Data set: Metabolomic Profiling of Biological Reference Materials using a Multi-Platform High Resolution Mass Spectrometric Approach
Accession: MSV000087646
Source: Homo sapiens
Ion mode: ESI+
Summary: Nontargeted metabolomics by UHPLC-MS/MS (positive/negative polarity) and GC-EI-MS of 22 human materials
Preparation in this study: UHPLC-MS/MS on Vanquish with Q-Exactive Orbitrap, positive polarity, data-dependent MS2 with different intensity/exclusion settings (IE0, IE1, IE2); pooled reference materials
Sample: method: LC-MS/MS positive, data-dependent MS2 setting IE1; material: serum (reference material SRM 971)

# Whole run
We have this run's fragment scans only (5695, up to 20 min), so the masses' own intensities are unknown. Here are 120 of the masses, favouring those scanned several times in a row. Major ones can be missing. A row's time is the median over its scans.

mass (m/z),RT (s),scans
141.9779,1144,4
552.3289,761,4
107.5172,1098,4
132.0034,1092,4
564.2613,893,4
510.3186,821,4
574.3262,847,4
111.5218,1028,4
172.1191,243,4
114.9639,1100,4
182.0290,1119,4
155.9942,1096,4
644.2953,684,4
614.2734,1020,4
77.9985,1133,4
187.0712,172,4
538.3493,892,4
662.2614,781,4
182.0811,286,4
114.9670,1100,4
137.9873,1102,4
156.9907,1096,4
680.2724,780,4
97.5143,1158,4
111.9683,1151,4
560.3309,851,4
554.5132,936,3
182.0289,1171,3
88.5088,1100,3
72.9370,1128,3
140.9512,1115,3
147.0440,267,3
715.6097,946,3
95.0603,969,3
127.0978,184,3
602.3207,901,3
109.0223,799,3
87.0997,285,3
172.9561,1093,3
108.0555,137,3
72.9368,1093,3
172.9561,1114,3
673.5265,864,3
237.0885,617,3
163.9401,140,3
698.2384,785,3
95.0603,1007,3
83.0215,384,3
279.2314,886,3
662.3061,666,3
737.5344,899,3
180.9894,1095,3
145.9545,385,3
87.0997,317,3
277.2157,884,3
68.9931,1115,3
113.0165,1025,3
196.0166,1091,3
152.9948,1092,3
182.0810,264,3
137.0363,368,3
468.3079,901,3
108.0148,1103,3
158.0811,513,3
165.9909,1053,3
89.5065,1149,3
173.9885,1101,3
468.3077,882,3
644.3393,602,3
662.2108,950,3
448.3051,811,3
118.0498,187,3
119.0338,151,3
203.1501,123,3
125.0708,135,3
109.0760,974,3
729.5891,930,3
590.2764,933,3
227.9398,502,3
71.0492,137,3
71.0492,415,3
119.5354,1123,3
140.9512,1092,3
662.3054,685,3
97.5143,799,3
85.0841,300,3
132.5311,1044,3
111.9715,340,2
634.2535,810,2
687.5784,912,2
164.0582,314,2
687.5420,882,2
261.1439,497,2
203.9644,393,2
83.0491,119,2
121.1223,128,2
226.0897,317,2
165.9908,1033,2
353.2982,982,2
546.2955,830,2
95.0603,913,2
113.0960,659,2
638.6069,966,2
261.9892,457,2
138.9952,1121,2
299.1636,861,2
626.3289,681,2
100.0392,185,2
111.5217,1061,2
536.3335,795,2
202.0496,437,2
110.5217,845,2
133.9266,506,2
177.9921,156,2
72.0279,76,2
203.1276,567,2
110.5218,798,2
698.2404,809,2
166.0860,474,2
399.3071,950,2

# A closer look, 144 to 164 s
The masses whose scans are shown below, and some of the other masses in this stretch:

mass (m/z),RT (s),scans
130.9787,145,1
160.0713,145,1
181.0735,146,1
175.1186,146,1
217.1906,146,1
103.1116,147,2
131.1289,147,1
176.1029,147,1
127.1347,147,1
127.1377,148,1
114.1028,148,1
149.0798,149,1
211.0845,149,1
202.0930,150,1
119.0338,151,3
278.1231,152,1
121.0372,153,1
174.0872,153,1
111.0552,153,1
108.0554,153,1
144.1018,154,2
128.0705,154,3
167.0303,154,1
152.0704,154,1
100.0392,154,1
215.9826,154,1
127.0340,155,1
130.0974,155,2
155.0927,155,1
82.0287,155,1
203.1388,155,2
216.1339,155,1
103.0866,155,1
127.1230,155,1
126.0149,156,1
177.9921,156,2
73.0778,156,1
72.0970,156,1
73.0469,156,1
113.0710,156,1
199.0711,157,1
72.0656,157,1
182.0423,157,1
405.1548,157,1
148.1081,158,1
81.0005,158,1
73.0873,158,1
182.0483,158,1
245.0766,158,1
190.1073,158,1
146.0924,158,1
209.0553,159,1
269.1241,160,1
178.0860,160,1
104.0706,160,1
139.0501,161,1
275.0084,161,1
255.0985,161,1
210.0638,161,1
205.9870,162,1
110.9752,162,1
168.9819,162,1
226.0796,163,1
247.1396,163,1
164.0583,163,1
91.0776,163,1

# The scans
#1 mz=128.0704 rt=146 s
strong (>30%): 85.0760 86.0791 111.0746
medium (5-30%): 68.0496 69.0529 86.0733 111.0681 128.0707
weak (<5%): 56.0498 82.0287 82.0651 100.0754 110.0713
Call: Composition C6H10NO2+; not identified further. A better scan would help confirm this. Much of the strong signal is not assigned to this ion.

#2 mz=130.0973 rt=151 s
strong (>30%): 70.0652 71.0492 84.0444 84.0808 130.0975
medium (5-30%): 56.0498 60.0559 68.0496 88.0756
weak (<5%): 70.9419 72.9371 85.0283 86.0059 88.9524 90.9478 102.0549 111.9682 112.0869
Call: Composition C5H12N3O+; not identified further. May be an in-source fragment.
Peak formulas, by exact mass:
- 130.0975 = C5H12N3O+ (precursor)
- 88.0756 = C4H10NO+ (CH2N2 lost)
- 84.0444 = C4H6NO+ (CH6N2 lost)
- 71.0492 = C4H7O+ (CH5N3 lost)
- 70.0652 = C4H8N+ (CH4N2O lost)
- 68.0496 = C4H6N+ (CH6N2O lost)
- 56.0498 = C3H6N+ (C2H6N2O lost)

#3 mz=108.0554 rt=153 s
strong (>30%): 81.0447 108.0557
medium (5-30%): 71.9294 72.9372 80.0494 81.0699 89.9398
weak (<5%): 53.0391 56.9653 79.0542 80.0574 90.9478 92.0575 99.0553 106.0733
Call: Ion C5H6N3+, likely [M+H]+ of C5H5N3; structure open.
Peak formulas, by exact mass:
- 108.0557 = C5H6N3+ (precursor)
- 81.0447 = C4H5N2+ (HCN lost)
Candidates for C5H5N3 [M+H]+, with the chance of each:
- 0.07 2-(1H-pyrazol-5-yl)acetonitrile, N#CCc1ccn[nH]1
- 0.07 2-(1H-imidazol-5-yl)acetonitrile, N#CCc1cnc[nH]1
- 0.86 something else

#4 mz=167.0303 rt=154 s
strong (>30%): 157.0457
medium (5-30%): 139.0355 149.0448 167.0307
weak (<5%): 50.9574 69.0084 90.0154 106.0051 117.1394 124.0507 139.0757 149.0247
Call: Precursor loses CO to 139.0355.

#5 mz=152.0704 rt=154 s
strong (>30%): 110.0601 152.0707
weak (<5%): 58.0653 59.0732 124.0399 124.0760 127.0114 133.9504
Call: Composition C8H10NO2+; not identified further.
Peak formulas, by exact mass:
- 152.0707 = C8H10NO2+ (precursor)
- 124.0760 = C7H10NO+ (CO lost)
- 110.0601 = C6H8NO+ (C2H2O lost)

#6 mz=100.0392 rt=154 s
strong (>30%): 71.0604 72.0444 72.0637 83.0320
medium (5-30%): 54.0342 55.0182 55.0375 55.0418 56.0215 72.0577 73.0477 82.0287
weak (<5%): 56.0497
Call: Ion C4H6NO2+, likely [M+H]+ of C4H5NO2; structure open.

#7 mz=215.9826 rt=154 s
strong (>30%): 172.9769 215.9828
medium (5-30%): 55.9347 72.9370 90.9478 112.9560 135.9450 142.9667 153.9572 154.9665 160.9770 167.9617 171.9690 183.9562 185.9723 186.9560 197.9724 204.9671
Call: Reads as inorganic or metal-containing ion.

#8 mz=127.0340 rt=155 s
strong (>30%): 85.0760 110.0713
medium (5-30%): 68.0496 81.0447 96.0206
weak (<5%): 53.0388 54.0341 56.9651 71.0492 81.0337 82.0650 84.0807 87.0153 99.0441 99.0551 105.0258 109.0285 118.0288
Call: Small ions: 81.0447 C4H5N2+, 68.0496 C4H6N+.

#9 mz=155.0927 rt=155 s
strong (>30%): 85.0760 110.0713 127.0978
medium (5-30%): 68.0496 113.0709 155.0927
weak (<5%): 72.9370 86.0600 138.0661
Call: Ion C6H11N4O+, likely [M+H]+ of C6H10N4O; structure open.
Peak formulas, by exact mass:
- 155.0927 = C6H11N4O+ (precursor)
- 127.0978 = C5H11N4+ (CO lost)
- 113.0709 = C5H9N2O+ (CH2N2 lost)
- 110.0713 = C5H8N3+ (CH3NO lost)
- 86.0600 = C4H8NO+ (C2H3N3 lost)
- 85.0760 = C4H9N2+ (C2H2N2O lost)
- 68.0496 = C4H6N+ (C2H5N3O lost)

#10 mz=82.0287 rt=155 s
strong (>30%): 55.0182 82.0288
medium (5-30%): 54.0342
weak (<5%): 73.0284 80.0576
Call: Appears at about the same time as scan 6, and the two masses fit one molecule, C4H5NO2, as [M+H]+ there and [M+H-H2O]+ here. So this ion is probably C4H4NO+.
Peak formulas, by exact mass:
- 82.0288 = C4H4NO+ (precursor)
- 55.0182 = C3H3O+ (HCN lost)
- 54.0342 = C3H4N+ (CO lost)

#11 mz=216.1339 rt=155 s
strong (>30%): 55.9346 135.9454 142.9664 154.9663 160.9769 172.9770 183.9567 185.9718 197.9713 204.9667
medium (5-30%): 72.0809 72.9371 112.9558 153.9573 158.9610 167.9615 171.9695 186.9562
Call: Tentative composition C9H18N3O3+. This ion alone may not settle the call. Much of the strong signal is not assigned to this ion.

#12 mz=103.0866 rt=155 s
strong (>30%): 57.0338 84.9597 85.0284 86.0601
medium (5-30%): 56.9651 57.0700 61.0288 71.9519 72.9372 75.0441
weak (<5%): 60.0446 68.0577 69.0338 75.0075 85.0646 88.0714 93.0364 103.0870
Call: Tentative composition C4H11N2O+.

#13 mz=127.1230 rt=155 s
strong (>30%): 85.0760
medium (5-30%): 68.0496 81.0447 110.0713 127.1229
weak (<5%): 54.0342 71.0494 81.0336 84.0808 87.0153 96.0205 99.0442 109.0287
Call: Likely N,N'-Diisopropylcarbodiimide, CC(C)N=C=NC(C)C (C7H14N2, [M+H]+). Class: Organonitrogen compounds.
Peak formulas, by exact mass:
- 127.1229 = C7H15N2+ (precursor)
- 85.0760 = C4H9N2+ (C3H6 lost)
- 68.0496 = C4H6N+ (C3H9N lost)
Candidates for C7H14N2 [M+H]+, with the chance of each:
- 0.72 N,N'-Diisopropylcarbodiimide, CC(C)N=C=NC(C)C
- 0.28 something else

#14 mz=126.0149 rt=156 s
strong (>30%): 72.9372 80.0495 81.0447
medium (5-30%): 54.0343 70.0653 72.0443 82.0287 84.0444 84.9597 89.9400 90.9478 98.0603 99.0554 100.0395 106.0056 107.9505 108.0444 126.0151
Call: Small ions: 54.0343 C3H4N+.

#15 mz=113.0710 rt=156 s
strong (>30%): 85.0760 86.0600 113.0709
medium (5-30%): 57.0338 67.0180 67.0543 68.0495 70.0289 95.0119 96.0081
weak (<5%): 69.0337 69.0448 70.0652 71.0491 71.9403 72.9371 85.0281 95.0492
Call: Composition C5H9N2O+; not identified further.
Peak formulas, by exact mass:
- 113.0709 = C5H9N2O+ (precursor)
- 86.0600 = C4H8NO+ (HCN lost)
- 85.0760 = C4H9N2+ (CO lost)
- 70.0652 = C4H8N+ (HNCO lost)
- 70.0289 = C3H4NO+ (C2H5N lost)
- 69.0337 = C4H5O+ (CH4N2 lost)
- 68.0495 = C4H6N+ (CH3NO lost)
- 67.0180 = C4H3O+ (CH6N2 lost)
- 57.0338 = C3H5O+ (C2H4N2 lost)

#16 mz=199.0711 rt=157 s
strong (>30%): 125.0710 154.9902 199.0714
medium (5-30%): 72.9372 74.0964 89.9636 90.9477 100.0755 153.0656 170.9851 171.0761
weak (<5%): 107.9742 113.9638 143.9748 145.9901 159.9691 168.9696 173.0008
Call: Composition C8H11N2O4+; not identified further. A better scan would help confirm this.

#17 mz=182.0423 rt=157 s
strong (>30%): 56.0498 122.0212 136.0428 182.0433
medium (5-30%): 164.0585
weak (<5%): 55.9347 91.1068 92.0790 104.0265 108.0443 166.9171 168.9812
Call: Composition C6H9NNaO4+; not identified further. This ion alone may not settle the call.
Peak formulas, by exact mass:
- 182.0433 = C6H9NNaO4+ (precursor)
- 122.0212 = C4H5NNaO2+ (C2H4O2 lost)
- 56.0498 = C3H6N+

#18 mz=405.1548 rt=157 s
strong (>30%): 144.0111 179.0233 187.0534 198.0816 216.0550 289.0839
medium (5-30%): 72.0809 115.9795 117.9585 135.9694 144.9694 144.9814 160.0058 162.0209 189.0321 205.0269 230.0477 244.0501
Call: Likely iron adduct ion: FeC15H34O7Na+.

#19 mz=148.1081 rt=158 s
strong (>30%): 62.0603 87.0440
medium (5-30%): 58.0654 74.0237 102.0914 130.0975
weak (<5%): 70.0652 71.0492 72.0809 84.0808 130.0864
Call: Ion C5H14N3O2+, likely [M+H]+ of C5H13N3O2; structure open.
Peak formulas, by exact mass:
- 130.0975 = C5H12N3O+ (H2O lost)
- 87.0440 = C4H7O2+ (CH7N3 lost)
- 74.0237 = C2H4NO2+ (C3H10N2 lost)
- 62.0603 = C2H8NO+ (C3H6N2O lost)
- 58.0654 = C3H8N+ (C2H6N2O2 lost)

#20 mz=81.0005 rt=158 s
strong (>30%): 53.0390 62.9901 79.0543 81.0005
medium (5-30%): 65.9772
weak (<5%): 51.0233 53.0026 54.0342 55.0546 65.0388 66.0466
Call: Likely methanesulfinic acid, CS(=O)O (CH4O2S, [M+H]+).
Peak formulas, by exact mass:
- 81.0005 = CH5O2S+ (precursor)
- 62.9901 = CH3OS+ (H2O lost)
Candidates for CH4O2S [M+H]+, with the chance of each:
- 0.71 methanesulfinic acid, CS(=O)O
- 0.29 something else

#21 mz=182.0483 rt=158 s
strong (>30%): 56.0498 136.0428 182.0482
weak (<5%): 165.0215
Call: Likely methionine sulfone, CS(=O)(=O)CCC(N)C(=O)O or a close isomer (C5H11NO4S, [M+H]+).
Peak formulas, by exact mass:
- 182.0482 = C5H12NO4S+ (precursor)
- 136.0428 = C4H10NO2S+ (CH2O2 lost)
- 56.0498 = C3H6N+
Candidates for C5H11NO4S [M+H]+, with the chance of each:
- 0.43 methionine sulfone, CS(=O)(=O)CCC(N)C(=O)O
- 0.57 something else

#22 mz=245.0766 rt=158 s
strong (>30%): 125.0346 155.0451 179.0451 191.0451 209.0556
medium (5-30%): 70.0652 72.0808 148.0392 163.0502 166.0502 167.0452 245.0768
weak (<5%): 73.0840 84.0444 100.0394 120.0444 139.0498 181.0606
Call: Pseudouridine, C9H12N2O6, [M+H]+, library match (level 2). SMILES OCC1OC(c2cnc(O)nc2O)C(O)C1O.
Peak formulas, by exact mass:
- 245.0768 = C9H13N2O6+ (precursor)
- 209.0556 = C9H9N2O4+ (2 H2O lost)
- 191.0451 = C9H7N2O3+ (3 H2O lost)
- 181.0606 = C8H9N2O3+ (CH2O2 + H2O lost)
- 179.0451 = C8H7N2O3+
- 167.0452 = C7H7N2O3+ (C2H6O3 lost)
- 166.0502 = C8H8NO3+ (CH5NO3 lost)
- 163.0502 = C8H7N2O2+
- 155.0451 = C6H7N2O3+ (C3H6O3 lost)
- 148.0392 = C8H6NO2+
- 139.0498 = C6H7N2O2+
- 125.0346 = C5H5N2O2+
- 120.0444 = C7H6NO+
- 100.0394 = C4H6NO2+
- 84.0444 = C4H6NO+

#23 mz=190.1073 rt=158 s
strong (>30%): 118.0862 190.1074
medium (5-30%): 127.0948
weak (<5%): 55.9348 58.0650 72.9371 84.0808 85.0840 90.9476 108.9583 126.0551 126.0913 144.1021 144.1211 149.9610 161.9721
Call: Composition C8H16NO4+; not identified further.
Peak formulas, by exact mass:
- 190.1074 = C8H16NO4+ (precursor)
- 144.1021 = C7H14NO2+ (CH2O2 lost)
- 118.0862 = C5H12NO2+ (C3H4O2 lost)

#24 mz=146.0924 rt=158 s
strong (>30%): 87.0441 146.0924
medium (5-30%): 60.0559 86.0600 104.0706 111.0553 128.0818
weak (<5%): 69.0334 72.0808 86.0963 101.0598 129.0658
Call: Neutral formula C5H11N3O2 ([M+H]+); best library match 4-guanidinobutanoic acid, SMILES NC(N)=NCCCC(=O)O.
Peak formulas, by exact mass:
- 146.0924 = C5H12N3O2+ (precursor)
- 129.0658 = C5H9N2O2+ (NH3 lost)
- 128.0818 = C5H10N3O+ (H2O lost)
- 111.0553 = C5H7N2O+ (H2O + NH3 lost)
- 104.0706 = C4H10NO2+ (CH2N2 lost)
- 87.0441 = C4H7O2+ from *CCCC(=O)O
- 86.0600 = C4H8NO+ (CH4N2O lost)
- 69.0334 = C4H5O+ (CH7N3O lost)

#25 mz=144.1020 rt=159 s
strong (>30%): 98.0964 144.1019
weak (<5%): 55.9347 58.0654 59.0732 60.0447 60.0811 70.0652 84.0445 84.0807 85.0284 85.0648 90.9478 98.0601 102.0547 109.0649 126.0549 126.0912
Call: Composition C7H14NO2+; not identified further.
Peak formulas, by exact mass:
- 144.1019 = C7H14NO2+ (precursor)
- 98.0964 = C6H12N+ (CH2O2 lost)
- 98.0601 = C5H8NO+ (C2H6O lost)
- 85.0284 = C4H5O2+ (C3H9N lost)
- 84.0807 = C5H10N+ (C2H4O2 lost)
- 60.0811 = C3H10N+ (C4H4O2 lost)

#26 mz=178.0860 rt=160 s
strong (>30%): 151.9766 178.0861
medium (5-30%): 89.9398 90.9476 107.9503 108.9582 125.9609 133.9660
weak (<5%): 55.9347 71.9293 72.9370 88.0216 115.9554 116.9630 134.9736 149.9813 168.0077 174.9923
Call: Tentative composition C10H12NO2+. Much of the strong signal is not assigned to this ion.

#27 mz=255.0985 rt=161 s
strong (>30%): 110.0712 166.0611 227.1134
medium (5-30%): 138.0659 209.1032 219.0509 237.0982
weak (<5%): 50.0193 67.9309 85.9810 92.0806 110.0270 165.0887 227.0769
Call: Small ions: 138.0659 C6H8N3O+, 110.0712 C5H8N3+. Commonly read as 110.0712 (histidine immonium), though other structures fit.

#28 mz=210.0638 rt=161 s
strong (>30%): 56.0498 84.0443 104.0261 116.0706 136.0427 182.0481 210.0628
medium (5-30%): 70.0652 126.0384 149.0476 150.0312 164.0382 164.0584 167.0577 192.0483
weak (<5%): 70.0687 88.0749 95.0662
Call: Precursor loses HNCO to 167.0577, CH2O2 to 164.0584. Small ions: 116.0706 C5H10NO2+, 84.0443 C4H6NO+, 70.0652 C4H8N+, 56.0498 C3H6N+. Commonly read as 84.0443 (glutamate or glutamine fragment), 70.0652 (proline immonium), though other structures fit.

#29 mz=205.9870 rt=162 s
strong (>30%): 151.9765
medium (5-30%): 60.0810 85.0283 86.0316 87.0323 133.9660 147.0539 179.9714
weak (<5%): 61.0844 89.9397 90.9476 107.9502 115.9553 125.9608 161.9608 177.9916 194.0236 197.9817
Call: Reads as inorganic or metal-containing ion.

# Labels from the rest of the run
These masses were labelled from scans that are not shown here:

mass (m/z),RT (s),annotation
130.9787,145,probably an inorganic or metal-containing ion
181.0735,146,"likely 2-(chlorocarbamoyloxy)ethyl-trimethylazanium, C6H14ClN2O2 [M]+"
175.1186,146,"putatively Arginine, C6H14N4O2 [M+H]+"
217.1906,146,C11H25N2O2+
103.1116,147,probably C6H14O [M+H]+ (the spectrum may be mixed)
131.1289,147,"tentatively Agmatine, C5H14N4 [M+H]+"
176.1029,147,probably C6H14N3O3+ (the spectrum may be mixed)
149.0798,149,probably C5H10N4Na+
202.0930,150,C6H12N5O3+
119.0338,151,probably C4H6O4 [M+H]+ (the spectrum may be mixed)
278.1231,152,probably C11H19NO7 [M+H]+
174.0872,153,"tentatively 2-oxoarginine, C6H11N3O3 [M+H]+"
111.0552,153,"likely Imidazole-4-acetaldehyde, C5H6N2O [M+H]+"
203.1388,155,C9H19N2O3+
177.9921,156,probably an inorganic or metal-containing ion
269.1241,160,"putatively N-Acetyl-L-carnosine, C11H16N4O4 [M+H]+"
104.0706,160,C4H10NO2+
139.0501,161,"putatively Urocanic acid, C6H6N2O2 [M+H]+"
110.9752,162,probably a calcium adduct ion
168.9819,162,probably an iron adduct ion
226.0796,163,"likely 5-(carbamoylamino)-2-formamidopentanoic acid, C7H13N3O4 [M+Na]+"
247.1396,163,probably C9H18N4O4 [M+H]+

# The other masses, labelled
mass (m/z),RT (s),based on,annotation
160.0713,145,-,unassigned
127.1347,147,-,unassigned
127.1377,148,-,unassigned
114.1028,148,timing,probably [M+H-NH3]+ of the molecule that gives 131.1289 (tentatively Agmatine)
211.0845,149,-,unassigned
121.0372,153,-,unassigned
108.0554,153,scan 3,probably C5H5N3 [M+H]+
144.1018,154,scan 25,C7H14NO2+
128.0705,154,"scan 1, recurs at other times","probably C6H10NO2+ (the spectrum may be mixed) (perhaps background, or a peak's tail)"
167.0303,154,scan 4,unassigned
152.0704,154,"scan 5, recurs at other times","C8H10NO2+ (perhaps background, or a peak's tail)"
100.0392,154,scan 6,probably C4H5NO2 [M+H]+
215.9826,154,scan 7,probably an inorganic or metal-containing ion
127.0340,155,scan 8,unassigned
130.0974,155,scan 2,C5H12N3O+
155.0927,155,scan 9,probably C6H10N4O [M+H]+
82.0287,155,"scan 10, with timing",probably [M+H-H2O]+ of the molecule that gives 100.0392 (C4H5NO2)
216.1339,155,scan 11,tentatively C9H18N3O3+ (the spectrum may be mixed)
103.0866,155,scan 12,tentatively C4H11N2O+
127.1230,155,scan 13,"likely N,N'-Diisopropylcarbodiimide, C7H14N2 [M+H]+, usually a lab contaminant"
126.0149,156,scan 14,unassigned
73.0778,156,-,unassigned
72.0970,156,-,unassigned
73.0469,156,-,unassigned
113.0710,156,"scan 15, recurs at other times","C5H9N2O+ (perhaps background, or a peak's tail)"
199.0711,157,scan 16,probably C8H11N2O4+
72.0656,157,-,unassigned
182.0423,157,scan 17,probably C6H9NNaO4+
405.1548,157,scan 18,probably an iron adduct ion
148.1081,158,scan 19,probably C5H13N3O2 [M+H]+
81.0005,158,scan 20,"likely methanesulfinic acid, CH4O2S [M+H]+"
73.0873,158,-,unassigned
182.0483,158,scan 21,"likely methionine sulfone or an isomer, C5H11NO4S [M+H]+"
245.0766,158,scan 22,"putatively Pseudouridine, C9H12N2O6 [M+H]+"
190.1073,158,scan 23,C8H16NO4+
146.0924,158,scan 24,"putatively 4-guanidinobutanoic acid, C5H11N3O2 [M+H]+"
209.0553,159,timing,probably [M+H-2H2O]+ of the molecule that gives 245.0766 (putatively Pseudouridine)
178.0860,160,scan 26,tentatively C10H12NO2+ (the spectrum may be mixed)
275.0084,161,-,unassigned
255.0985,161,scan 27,unassigned
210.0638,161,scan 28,unassigned
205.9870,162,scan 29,probably an inorganic or metal-containing ion
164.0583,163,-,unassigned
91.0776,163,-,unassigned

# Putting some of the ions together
- At 147 s, 2 masses probably come from one molecule, tentatively Agmatine (C5H14N4): 131.1289 [M+H]+ and 114.1028 [M+H-NH3]+.
- At 154 s, 2 masses probably come from one molecule, C4H5NO2: 100.0392 [M+H]+ and 82.0287 [M+H-H2O]+.
- At 158 s, 2 masses probably come from one molecule, putatively Pseudouridine (C9H12N2O6): 245.0766 [M+H]+ and 209.0553 [M+H-2H2O]+.